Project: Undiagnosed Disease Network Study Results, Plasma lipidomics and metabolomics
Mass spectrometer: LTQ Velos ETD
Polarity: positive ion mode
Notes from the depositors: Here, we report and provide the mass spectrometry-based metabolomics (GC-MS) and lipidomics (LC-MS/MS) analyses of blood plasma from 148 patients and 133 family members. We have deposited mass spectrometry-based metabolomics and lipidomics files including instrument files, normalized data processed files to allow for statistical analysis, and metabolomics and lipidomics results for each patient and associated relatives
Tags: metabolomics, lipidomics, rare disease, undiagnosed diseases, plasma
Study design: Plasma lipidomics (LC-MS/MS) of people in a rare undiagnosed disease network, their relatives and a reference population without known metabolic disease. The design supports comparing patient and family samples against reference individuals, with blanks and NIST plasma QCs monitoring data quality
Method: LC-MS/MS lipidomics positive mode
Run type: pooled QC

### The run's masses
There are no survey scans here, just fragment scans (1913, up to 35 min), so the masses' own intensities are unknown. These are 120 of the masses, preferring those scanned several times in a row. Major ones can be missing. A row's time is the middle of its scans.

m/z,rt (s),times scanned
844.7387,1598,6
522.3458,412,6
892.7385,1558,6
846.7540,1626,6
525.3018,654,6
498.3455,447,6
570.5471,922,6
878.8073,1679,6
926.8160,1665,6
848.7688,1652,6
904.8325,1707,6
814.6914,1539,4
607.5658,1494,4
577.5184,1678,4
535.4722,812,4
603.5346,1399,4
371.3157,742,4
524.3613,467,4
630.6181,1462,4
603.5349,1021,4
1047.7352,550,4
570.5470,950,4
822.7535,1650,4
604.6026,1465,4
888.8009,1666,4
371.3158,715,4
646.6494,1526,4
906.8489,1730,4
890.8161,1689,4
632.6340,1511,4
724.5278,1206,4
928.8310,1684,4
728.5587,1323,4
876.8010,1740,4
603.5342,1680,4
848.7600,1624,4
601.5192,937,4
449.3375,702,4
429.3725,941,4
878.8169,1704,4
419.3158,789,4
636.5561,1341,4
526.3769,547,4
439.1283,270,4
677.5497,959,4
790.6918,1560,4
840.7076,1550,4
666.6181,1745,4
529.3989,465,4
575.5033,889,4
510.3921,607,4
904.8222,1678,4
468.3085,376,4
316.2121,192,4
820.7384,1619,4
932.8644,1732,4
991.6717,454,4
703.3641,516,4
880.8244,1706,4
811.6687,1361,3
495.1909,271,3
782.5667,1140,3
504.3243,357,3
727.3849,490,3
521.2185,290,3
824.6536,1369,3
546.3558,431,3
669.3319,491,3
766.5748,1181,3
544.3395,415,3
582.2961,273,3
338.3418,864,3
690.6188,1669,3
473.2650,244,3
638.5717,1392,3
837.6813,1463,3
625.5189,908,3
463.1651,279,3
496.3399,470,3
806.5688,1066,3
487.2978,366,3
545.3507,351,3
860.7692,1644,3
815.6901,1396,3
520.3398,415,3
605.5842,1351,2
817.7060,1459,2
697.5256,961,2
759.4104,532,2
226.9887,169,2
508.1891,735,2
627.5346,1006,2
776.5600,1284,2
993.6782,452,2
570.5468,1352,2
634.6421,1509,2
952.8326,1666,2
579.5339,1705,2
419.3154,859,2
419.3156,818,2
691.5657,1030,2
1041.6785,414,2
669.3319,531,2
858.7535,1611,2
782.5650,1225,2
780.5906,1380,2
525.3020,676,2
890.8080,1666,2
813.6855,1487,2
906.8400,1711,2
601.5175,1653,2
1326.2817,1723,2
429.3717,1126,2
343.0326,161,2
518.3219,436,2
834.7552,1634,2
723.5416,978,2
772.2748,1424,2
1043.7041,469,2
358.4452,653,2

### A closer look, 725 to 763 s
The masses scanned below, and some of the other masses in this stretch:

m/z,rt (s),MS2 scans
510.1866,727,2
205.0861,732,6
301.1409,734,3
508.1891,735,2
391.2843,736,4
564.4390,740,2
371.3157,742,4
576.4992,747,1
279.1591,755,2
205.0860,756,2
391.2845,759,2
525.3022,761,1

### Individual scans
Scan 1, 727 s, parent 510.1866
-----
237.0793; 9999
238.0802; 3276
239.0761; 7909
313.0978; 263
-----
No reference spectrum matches. Tentative formulas, best first: C26H28N3O8+ 0.27.

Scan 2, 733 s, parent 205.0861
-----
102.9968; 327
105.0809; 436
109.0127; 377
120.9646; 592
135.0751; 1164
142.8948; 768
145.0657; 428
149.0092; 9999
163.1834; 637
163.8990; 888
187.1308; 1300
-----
Tentative composition C12H13O3+. This scan alone may not settle the call. Some main peaks are unassigned, so the spectrum may be mixed.

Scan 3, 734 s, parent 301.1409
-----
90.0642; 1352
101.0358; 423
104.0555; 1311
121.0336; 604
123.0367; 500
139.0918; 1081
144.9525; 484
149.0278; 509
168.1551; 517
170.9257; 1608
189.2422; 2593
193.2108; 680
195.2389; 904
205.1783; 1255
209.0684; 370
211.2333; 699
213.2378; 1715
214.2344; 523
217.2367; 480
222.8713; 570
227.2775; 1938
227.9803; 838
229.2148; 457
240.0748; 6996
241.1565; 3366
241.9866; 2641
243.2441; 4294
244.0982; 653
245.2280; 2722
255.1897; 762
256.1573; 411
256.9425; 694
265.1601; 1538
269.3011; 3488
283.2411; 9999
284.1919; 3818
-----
Tentative composition C16H22NaO4+. Some main peaks are unassigned, so the spectrum may be mixed.

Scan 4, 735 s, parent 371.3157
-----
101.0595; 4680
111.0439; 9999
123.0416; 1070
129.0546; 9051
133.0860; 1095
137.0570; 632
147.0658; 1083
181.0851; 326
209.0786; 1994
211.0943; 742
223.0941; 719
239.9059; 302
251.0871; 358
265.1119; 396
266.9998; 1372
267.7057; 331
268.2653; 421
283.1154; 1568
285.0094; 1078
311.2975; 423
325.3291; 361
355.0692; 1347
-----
Tentatively Di(2-ethylhexyl) adipate, CCCCC(CC)COC(=O)CCCCC(=O)OCC(CC)CCCC (C22H42O4, [M+H]+). Class: Fatty Acyls.
Possible structures for C22H42O4 [M+H]+ (probability):
Di(2-ethylhexyl) adipate, CCCCC(CC)COC(=O)CCCCC(=O)OCC(CC)CCCC: 0.66
Dioctyl adipate, CCCCCCCCOC(=O)CCCCC(=O)OCCCCCCCC: 0.11
none of these: 0.23
Annotated peaks:
147.0658: C6H11O4+
129.0546: C6H9O3+
111.0439: C6H7O2+
101.0595: C5H9O2+

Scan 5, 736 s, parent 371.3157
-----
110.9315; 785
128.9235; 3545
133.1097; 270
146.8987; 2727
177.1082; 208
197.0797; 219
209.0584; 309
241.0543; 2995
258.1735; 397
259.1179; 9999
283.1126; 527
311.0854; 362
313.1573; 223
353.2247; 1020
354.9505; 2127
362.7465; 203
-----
The ion is C22H43O4+. This scan alone may not settle the call. Some main peaks are unassigned, so the spectrum may be mixed.

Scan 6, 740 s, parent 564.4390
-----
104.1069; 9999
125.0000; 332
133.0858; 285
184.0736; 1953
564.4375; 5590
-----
Likely formula C30H62NO6P ([M+H]+, ion C30H63NO6P+). Class: Glycerophospholipids.
Annotated peaks:
564.4375: precursor
184.0736: C5H15NO4P+
104.1069: C5H14NO+

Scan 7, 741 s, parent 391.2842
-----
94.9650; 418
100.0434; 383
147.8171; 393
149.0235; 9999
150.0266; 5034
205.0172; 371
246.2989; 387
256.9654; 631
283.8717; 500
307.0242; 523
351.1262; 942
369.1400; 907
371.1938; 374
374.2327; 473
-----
Likely formula C24H38O4 ([M+H]+, ion C24H39O4+). Class: Benzene and substituted derivatives.
Possible structures for C24H38O4 [M+H]+ (probability):
Dioctyl Phthalate, CCCCCCCCOC(=O)c1ccccc1C(=O)OCCCCCCCC: 0.08
Di-n-2-propylpentylphthalate, CCCC(CCC)COC(=O)c1ccccc1C(=O)OCC(CCC)CCC: 0.05
Diisooctyl phthalate, CC(C)CCCCCOC(=O)c1ccccc1C(=O)OCCCCCC(C)C: 0.05
none of these: 0.82
Annotated peaks:
149.0235: C8H5O3+

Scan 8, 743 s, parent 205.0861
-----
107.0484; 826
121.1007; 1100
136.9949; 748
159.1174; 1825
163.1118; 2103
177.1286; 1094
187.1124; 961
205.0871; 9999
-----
Tentative composition C12H13O3+. This scan alone may not settle the call.

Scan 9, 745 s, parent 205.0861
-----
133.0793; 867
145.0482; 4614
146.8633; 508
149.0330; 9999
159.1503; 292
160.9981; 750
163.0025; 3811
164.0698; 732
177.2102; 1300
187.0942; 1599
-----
Tentative composition C12H13O3+. This scan alone may not settle the call. Some main peaks are unassigned, so the spectrum may be mixed.

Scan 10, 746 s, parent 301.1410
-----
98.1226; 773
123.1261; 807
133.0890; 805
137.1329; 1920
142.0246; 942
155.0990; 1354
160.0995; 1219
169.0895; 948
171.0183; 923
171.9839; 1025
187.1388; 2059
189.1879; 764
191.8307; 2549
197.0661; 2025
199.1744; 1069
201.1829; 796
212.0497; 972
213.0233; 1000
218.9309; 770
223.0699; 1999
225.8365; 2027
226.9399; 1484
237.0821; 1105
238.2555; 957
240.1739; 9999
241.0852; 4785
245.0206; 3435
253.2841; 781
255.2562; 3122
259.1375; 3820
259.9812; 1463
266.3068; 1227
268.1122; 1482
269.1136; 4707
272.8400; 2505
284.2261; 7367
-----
Tentative composition C16H22NaO4+. This scan alone may not settle the call. Some main peaks are unassigned, so the spectrum may be mixed.

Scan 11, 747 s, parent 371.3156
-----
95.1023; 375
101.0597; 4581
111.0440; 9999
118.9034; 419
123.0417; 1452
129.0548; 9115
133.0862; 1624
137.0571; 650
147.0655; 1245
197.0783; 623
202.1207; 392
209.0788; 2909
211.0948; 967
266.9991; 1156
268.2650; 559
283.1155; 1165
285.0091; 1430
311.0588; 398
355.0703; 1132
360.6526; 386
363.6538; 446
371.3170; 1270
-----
Tentatively Di(2-ethylhexyl) adipate, CCCCC(CC)COC(=O)CCCCC(=O)OCC(CC)CCCC (C22H42O4, [M+H]+). Class: Fatty Acyls.
Possible structures for C22H42O4 [M+H]+ (probability):
Di(2-ethylhexyl) adipate, CCCCC(CC)COC(=O)CCCCC(=O)OCC(CC)CCCC: 0.65
Dioctyl adipate, CCCCCCCCOC(=O)CCCCC(=O)OCCCCCCCC: 0.11
none of these: 0.24
Annotated peaks:
371.3170: precursor
147.0655: C6H11O4+
129.0548: C6H9O3+
111.0440: C6H7O2+
101.0597: C5H9O2+

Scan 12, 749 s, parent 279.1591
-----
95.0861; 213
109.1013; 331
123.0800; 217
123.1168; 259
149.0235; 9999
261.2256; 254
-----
[M+H]+ of C16H22O4; a weak lead is Dibutyl phthalate, CCCCOC(=O)c1ccccc1C(=O)OCCCC or something close to it. Class: Benzene and substituted derivatives.
Annotated peaks:
149.0235: C8H5O3+

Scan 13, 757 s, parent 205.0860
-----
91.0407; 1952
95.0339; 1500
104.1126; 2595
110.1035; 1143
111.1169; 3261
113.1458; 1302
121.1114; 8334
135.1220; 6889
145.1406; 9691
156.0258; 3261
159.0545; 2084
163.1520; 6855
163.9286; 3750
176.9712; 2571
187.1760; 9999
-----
Tentative composition C12H13O3+. This scan alone may not settle the call. Some main peaks are unassigned, so the spectrum may be mixed.

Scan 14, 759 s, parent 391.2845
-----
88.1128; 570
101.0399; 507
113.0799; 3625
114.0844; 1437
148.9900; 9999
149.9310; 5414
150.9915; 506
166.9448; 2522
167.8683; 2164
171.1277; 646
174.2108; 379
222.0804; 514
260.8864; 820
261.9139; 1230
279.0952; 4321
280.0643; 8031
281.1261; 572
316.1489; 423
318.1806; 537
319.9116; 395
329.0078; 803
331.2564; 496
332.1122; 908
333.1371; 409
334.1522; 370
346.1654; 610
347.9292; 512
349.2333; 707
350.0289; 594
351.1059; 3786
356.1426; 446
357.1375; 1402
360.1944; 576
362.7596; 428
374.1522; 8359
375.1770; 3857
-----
Tentative composition C24H39O4+. This scan alone may not settle the call. Some main peaks are unassigned, so the spectrum may be mixed.

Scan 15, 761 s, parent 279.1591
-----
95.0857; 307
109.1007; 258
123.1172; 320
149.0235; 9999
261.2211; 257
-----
[M+H]+ of C16H22O4; a weak lead is Dibutyl phthalate, CCCCOC(=O)c1ccccc1C(=O)OCCCC or something close to it. Class: Benzene and substituted derivatives.
Annotated peaks:
149.0235: C8H5O3+

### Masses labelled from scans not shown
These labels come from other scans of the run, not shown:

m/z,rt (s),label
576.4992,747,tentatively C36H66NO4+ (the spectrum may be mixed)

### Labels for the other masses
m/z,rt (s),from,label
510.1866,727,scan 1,unknown
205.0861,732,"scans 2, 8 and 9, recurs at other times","tentatively C12H13O3+ (the spectrum may be mixed) (perhaps background, or a peak's tail)"
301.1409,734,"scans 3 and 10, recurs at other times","tentatively C16H22NaO4+ (the spectrum may be mixed) (perhaps background, or a peak's tail)"
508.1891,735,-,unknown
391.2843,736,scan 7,probably C24H38O4 [M+H]+
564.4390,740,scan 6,probably C30H62NO6P [M+H]+
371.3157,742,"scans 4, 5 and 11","tentatively Di(2-ethylhexyl) adipate, C22H42O4 [M+H]+, usually a lab contaminant"
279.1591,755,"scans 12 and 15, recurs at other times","tentatively Dibutyl phthalate or an isomer, C16H22O4 [M+H]+, usually a lab contaminant (perhaps background, or a peak's tail)"
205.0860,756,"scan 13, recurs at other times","tentatively C12H13O3+ (the spectrum may be mixed) (perhaps background, or a peak's tail)"
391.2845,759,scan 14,tentatively C24H39O4+ (the spectrum may be mixed)
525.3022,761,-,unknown